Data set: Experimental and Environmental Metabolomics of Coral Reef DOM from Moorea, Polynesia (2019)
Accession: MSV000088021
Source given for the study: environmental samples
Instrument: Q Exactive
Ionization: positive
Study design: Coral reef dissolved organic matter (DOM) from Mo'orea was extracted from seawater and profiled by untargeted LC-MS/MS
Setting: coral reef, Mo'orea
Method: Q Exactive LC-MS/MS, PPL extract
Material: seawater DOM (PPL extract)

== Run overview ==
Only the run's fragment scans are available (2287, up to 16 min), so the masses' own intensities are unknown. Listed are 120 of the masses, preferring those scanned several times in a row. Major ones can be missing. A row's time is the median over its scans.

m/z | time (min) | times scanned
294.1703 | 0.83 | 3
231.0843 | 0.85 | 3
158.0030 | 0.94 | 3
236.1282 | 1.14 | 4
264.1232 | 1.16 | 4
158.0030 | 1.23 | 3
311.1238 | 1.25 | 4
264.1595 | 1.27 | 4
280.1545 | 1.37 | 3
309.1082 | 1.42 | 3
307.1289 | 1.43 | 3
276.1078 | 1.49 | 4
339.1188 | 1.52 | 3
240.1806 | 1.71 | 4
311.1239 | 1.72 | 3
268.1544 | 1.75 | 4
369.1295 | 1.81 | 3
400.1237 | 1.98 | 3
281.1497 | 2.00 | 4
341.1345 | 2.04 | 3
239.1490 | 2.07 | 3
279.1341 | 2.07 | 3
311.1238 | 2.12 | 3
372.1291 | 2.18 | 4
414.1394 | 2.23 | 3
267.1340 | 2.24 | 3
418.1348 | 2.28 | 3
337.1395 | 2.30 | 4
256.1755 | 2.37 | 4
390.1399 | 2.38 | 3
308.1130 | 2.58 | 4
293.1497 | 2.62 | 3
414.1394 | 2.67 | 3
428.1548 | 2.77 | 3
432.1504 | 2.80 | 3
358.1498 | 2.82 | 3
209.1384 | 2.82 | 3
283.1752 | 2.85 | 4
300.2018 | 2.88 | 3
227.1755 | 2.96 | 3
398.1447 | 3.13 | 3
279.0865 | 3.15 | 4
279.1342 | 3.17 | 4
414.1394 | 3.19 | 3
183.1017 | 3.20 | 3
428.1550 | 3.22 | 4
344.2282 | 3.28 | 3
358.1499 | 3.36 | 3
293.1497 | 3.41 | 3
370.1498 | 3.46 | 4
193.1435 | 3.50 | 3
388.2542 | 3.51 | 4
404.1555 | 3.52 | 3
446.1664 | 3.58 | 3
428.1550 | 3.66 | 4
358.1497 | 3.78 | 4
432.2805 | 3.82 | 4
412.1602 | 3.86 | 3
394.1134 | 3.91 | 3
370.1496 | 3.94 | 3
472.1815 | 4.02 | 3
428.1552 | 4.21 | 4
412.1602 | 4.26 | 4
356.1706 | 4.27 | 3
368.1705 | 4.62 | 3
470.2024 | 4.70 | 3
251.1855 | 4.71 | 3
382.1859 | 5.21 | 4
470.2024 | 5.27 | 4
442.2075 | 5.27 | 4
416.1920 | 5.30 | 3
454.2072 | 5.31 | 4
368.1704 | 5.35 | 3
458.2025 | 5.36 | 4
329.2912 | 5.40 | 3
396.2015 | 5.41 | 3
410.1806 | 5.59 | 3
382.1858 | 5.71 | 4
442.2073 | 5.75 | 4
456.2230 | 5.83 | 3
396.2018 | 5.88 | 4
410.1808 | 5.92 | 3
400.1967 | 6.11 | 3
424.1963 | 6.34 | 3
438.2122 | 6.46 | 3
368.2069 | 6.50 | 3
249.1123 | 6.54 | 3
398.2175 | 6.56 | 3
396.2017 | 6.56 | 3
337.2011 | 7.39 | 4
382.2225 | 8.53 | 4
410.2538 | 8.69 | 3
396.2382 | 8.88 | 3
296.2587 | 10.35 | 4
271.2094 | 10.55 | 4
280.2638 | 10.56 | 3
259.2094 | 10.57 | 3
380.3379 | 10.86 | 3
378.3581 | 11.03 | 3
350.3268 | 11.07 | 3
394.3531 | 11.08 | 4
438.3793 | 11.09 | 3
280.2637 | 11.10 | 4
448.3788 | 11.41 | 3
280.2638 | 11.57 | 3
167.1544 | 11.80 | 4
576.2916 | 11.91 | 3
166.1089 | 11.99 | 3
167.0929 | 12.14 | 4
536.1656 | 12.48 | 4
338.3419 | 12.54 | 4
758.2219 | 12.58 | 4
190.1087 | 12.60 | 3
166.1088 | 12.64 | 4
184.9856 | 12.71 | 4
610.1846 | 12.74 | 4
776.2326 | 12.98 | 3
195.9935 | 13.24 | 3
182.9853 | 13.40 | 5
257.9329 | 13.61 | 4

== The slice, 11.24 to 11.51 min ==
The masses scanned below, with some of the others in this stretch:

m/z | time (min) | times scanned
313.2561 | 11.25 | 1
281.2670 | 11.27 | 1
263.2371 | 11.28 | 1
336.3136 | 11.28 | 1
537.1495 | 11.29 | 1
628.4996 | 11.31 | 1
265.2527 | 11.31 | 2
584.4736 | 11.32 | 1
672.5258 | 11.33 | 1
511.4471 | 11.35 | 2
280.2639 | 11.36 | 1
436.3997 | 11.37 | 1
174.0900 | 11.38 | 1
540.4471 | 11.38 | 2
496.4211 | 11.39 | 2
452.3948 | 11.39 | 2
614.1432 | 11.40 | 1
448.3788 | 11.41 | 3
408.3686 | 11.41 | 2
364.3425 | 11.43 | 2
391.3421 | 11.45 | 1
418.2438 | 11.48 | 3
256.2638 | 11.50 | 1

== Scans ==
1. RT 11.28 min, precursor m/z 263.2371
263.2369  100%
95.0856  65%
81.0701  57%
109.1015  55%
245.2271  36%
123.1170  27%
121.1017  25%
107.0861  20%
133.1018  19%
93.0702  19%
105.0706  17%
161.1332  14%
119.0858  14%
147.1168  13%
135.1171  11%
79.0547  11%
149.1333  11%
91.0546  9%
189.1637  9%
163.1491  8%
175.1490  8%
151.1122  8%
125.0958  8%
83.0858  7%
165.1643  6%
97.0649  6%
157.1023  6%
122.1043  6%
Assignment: The ion is C18H31O+.
Peak formulas, by exact mass:
- 79.0547 C6H7+ (loss of C12H24O)
- 81.0701 C6H9+ (loss of C12H22O)
- 83.0858 C6H11+ (loss of C12H20O)
- 91.0546 C7H7+ (loss of C11H24O)
- 93.0702 C7H9+ (loss of C11H22O)
- 95.0856 C7H11+ (loss of C11H20O)
- 97.0649 C6H9O+ (loss of C12H22)
- 105.0706 C8H9+ (loss of C10H22O)
- 107.0861 C8H11+ (loss of C10H20O)
- 109.1015 C8H13+ (loss of C10H18O)
- 119.0858 C9H11+ (loss of C9H20O)
- 121.1017 C9H13+ (loss of C9H18O)
- 123.1170 C9H15+ (loss of C9H16O)
- 125.0958 C8H13O+ (loss of C10H18)
- 133.1018 C10H13+ (loss of C8H18O)
- 135.1171 C10H15+ (loss of C8H16O)
- 147.1168 C11H15+ (loss of C7H16O)
- 149.1333 C11H17+ (loss of C7H14O)
- 151.1122 C10H15O+ (loss of C8H16)
- 161.1332 C12H17+ (loss of C6H14O)
- 163.1491 C12H19+ (loss of C6H12O)
- 165.1643 C12H21+ (loss of C6H10O)
- 175.1490 C13H19+ (loss of C5H12O)
- 189.1637 C14H21+ (loss of C4H10O)
- 245.2271 C18H29+ (loss of H2O)
- 263.2369 C18H31O+ precursor

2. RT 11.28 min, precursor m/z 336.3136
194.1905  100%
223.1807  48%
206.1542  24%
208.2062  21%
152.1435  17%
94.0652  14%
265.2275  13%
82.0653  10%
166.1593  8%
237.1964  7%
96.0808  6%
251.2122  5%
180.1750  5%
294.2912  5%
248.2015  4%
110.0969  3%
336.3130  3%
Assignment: Low-mass fragments fit 96.0808 C6H10N+, 94.0652 C6H8N+, 82.0653 C5H8N+.

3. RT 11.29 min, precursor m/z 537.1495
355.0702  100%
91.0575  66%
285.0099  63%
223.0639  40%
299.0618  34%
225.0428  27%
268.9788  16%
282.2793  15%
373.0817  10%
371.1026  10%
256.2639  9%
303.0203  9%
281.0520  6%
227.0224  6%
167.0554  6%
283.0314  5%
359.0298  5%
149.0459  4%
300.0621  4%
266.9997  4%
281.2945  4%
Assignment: Likely siloxane background ion.

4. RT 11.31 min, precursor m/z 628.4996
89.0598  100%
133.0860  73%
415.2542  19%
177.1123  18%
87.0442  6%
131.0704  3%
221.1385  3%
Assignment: Tentatively CCCCCCCCCCCCCCOCCOCCOCCOCCOCCOCCOCCOCCOCCO or a related isomer (C32H66O10, [M+NH4]+).
Peak formulas, by exact mass:
- 87.0442 C4H7O2+
- 89.0598 C4H9O2+
- 133.0860 C6H13O3+
- 177.1123 C8H17O4+
- 415.2542 C18H39O10+

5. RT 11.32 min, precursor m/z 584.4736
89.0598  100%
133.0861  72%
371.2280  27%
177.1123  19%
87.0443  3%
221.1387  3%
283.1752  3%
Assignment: Tentatively CCCCCCCCCCCCCCOCCOCCOCCOCCOCCOCCOCCOCCO or a related isomer (C30H62O9, [M+NH4]+). Likely class: Organooxygen compounds.
Peak formulas, by exact mass:
- 89.0598 C4H9O2+
- 133.0861 C6H13O3+
- 177.1123 C8H17O4+
- 371.2280 C16H35O9+

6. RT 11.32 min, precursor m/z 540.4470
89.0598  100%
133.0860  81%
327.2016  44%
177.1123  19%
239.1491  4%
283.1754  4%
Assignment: Tentatively CCCCCCCCCCCCCCOCCOCCOCCOCCOCCOCCOCCO or a related isomer (C28H58O8, [M+NH4]+).
Peak formulas, by exact mass:
- 239.1491 C10H23O6+
- 283.1754 C12H27O7+
- 327.2016 C14H31O8+

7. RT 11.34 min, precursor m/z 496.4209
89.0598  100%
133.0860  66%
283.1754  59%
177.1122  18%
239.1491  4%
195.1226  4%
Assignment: Likely formula C26H54O7 ([M+NH4]+, ion C26H58NO7+).
Peak formulas, by exact mass:
- 195.1226 C8H19O5+
- 239.1491 C10H23O6+
- 283.1754 C12H27O7+

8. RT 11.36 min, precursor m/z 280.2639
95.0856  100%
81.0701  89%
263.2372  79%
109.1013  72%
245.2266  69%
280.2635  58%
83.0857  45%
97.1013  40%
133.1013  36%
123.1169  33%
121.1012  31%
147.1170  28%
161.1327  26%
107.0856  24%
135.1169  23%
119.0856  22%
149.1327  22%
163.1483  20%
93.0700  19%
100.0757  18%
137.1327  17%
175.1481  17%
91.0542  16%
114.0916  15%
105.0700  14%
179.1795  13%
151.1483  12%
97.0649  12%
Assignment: Probably FA 18:2 amide, C18H33NO, as [M+H]+.
Peak formulas, by exact mass:
- 81.0701 C6H9+ (loss of C12H25NO)
- 83.0857 C6H11+ (loss of C12H23NO)
- 91.0542 C7H7+
- 93.0700 C7H9+ (loss of C11H25NO)
- 95.0856 C7H11+ (loss of C11H23NO)
- 97.0649 C6H9O+ (loss of C12H25N)
- 97.1013 C7H13+ (loss of C11H21NO)
- 100.0757 C5H10NO+ (loss of C13H24)
- 105.0700 C8H9+
- 107.0856 C8H11+ (loss of C10H23NO)
- 109.1013 C8H13+ (loss of C10H21NO)
- 114.0916 C6H12NO+ (loss of C12H22)
- 119.0856 C9H11+
- 121.1012 C9H13+ (loss of C9H21NO)
- 123.1169 C9H15+ (loss of C9H19NO)
- 133.1013 C10H13+
- 135.1169 C10H15+ (loss of C8H19NO)
- 137.1327 C10H17+ (loss of C8H17NO)
- 147.1170 C11H15+
- 149.1327 C11H17+ (loss of C7H17NO)
- 151.1483 C11H19+ (loss of C7H15NO)
- 163.1483 C12H19+ (loss of C6H15NO)
- 179.1795 C13H23+ (loss of C5H11NO)
- 245.2266 C18H29+ (loss of H2O + NH3)
- 263.2372 C18H31O+ (loss of NH3)
- 280.2635 C18H34NO+ precursor

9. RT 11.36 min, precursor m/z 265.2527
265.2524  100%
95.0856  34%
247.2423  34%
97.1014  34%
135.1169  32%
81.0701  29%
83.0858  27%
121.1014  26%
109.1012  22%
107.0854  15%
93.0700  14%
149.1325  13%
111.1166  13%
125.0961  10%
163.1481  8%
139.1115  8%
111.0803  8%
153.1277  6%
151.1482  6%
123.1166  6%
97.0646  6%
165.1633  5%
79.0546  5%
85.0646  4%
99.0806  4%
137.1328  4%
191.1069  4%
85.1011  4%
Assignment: The ion is C18H33O+. Likely class: Fatty Acyls.
Peak formulas, by exact mass:
- 79.0546 C6H7+ (loss of C12H26O)
- 81.0701 C6H9+ (loss of C12H24O)
- 83.0858 C6H11+ (loss of C12H22O)
- 85.0646 C5H9O+ (loss of C13H24)
- 85.1011 C6H13+ (loss of C12H20O)
- 93.0700 C7H9+ (loss of C11H24O)
- 95.0856 C7H11+ (loss of C11H22O)
- 97.0646 C6H9O+ (loss of C12H24)
- 97.1014 C7H13+ (loss of C11H20O)
- 99.0806 C6H11O+ (loss of C12H22)
- 107.0854 C8H11+ (loss of C10H22O)
- 109.1012 C8H13+ (loss of C10H20O)
- 111.0803 C7H11O+ (loss of C11H22)
- 111.1166 C8H15+ (loss of C10H18O)
- 121.1014 C9H13+ (loss of C9H20O)
- 123.1166 C9H15+ (loss of C9H18O)
- 125.0961 C8H13O+ (loss of C10H20)
- 135.1169 C10H15+ (loss of C8H18O)
- 137.1328 C10H17+ (loss of C8H16O)
- 139.1115 C9H15O+ (loss of C9H18)
- 149.1325 C11H17+ (loss of C7H16O)
- 151.1482 C11H19+ (loss of C7H14O)
- 153.1277 C10H17O+ (loss of C8H16)
- 163.1481 C12H19+ (loss of C6H14O)
- 165.1633 C12H21+ (loss of C6H12O)
- 247.2423 C18H31+ (loss of H2O)
- 265.2524 C18H33O+ precursor

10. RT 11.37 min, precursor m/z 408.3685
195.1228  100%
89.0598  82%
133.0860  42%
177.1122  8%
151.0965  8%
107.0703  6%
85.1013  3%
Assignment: Tentatively 2-[2-[2-(2-tetradecoxyethoxy)ethoxy]ethoxy]ethanol, CCCCCCCCCCCCCCOCCOCCOCCOCCO or a related isomer (C22H46O5, [M+NH4]+).
Peak formulas, by exact mass:
- 107.0703 C4H11O3+
- 151.0965 C6H15O4+
- 195.1228 C8H19O5+

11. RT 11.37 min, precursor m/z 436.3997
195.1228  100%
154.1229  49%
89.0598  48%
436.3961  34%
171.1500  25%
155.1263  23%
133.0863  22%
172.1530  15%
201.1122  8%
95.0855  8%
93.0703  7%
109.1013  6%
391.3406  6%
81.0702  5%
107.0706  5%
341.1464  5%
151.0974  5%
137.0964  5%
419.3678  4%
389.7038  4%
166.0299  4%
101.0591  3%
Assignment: Ion formula probably C24H54NO5+.
Peak formulas, by exact mass:
- 81.0702 C6H9+
- 93.0703 C7H9+
- 95.0855 C7H11+
- 107.0706 C4H11O3+
- 109.1013 C8H13+
- 137.0964 C9H13O+
- 151.0974 C6H15O4+
- 154.1229 C9H16NO+
- 195.1228 C8H19O5+
- 391.3406 C22H47O5+ (loss of C2H7N)
- 436.3961 C24H54NO5+ precursor

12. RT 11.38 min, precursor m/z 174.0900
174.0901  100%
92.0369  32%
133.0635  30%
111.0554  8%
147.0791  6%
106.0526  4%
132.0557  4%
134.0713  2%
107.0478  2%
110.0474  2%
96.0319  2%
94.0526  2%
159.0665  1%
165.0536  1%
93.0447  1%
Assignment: Mass differences fit HCN to 147.0791. Low-mass fragments fit 134.0713 C7H8N3+, 132.0557 C7H6N3+.

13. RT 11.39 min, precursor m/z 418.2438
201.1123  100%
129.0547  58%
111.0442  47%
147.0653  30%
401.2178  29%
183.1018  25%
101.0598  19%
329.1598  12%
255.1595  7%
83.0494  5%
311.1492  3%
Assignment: Formula C20H32O8, ion [M+NH4]+. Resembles (AA-BD)2 cylic (O=C1CCCCC(=O)OCCCCOC(=O)CCCCC(=O)OCCCCO1) but not peak for peak; possibly an isomer.
Peak formulas, by exact mass:
- 83.0494 C5H7O+
- 101.0598 C5H9O2+
- 111.0442 C6H7O2+
- 129.0547 C6H9O3+
- 147.0653 C6H11O4+
- 183.1018 C10H15O3+
- 201.1123 C10H17O4+
- 255.1595 C14H23O4+ (loss of C6H13NO4)
- 401.2178 C20H33O8+ (loss of NH3)

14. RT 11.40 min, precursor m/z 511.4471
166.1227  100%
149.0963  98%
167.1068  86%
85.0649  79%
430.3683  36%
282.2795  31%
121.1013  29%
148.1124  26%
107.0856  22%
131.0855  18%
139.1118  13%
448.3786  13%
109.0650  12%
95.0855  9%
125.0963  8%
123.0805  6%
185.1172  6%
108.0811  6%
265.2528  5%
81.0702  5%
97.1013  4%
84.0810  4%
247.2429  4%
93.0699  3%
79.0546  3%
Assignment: Ion formula probably C30H59N2O4+.
Peak formulas, by exact mass:
- 81.0702 C6H9+
- 84.0810 C5H10N+
- 85.0649 C5H9O+
- 95.0855 C7H11+
- 97.1013 C7H13+
- 107.0856 C8H11+
- 108.0811 C7H10N+
- 109.0650 C7H9O+
- 121.1013 C9H13+
- 123.0805 C8H11O+
- 125.0963 C8H13O+
- 131.0855 C10H11+
- 139.1118 C9H15O+
- 148.1124 C10H14N+
- 149.0963 C10H13O+
- 166.1227 C10H16NO+
- 167.1068 C10H15O2+
- 185.1172 C10H17O3+
- 265.2528 C18H33O+
- 282.2795 C18H36NO+
- 430.3683 C28H48NO2+
- 448.3786 C28H50NO3+

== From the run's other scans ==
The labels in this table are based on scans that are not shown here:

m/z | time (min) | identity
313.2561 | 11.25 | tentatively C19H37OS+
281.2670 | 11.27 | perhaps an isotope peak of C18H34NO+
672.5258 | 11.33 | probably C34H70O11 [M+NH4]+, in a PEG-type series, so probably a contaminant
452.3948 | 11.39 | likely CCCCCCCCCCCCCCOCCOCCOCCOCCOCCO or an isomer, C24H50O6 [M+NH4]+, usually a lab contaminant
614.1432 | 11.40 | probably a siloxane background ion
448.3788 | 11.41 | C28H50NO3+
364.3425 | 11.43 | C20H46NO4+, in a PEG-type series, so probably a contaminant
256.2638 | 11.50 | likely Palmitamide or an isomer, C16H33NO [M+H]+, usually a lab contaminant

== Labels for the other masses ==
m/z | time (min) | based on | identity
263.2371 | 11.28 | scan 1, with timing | probably [M+H-NH3]+ of the molecule that gives 280.2639 (likely FA 18:2 amide)
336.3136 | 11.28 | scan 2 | unknown
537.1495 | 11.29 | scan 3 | probably a siloxane background ion
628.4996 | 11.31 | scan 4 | tentatively CCCCCCCCCCCCCCOCCOCCOCCOCCOCCOCCOCCOCCOCCO or an isomer, C32H66O10 [M+NH4]+, usually a lab contaminant
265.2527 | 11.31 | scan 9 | C18H33O+
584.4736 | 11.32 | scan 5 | tentatively CCCCCCCCCCCCCCOCCOCCOCCOCCOCCOCCOCCOCCO or an isomer, C30H62O9 [M+NH4]+, usually a lab contaminant
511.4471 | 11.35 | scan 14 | tentatively C30H59N2O4+
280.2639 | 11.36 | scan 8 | likely FA 18:2 amide, C18H33NO [M+H]+
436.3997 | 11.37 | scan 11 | tentatively C24H54NO5+
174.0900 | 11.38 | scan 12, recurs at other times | unknown (perhaps background, or a peak's tail)
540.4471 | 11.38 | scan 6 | tentatively CCCCCCCCCCCCCCOCCOCCOCCOCCOCCOCCOCCO or an isomer, C28H58O8 [M+NH4]+, usually a lab contaminant
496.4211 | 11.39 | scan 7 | probably C26H54O7 [M+NH4]+, in a PEG-type series, so probably a contaminant
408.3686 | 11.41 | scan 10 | tentatively 2-[2-[2-(2-tetradecoxyethoxy)ethoxy]ethoxy]ethanol or an isomer, C22H46O5 [M+NH4]+, usually a lab contaminant
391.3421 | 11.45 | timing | probably [M+H]+ of the molecule that gives 408.3686 (C22H46O5), usually a lab contaminant
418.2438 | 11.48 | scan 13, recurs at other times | tentatively (AA-BD)2 cylic or an isomer, C20H32O8 [M+NH4]+, usually a lab contaminant (perhaps background, or a peak's tail)

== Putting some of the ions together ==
- At 11.36 min, 2 masses probably come from one molecule, likely FA 18:2 amide (C18H33NO): 280.2639 [M+H]+ and 263.2371 [M+H-NH3]+.
- At 11.41 min, 2 masses probably come from one molecule, tentatively 2-[2-[2-(2-tetradecoxyethoxy)ethoxy]ethoxy]ethanol or an isomer (C22H46O5), usually a lab contaminant: 408.3686 [M+NH4]+ and 391.3421 [M+H]+.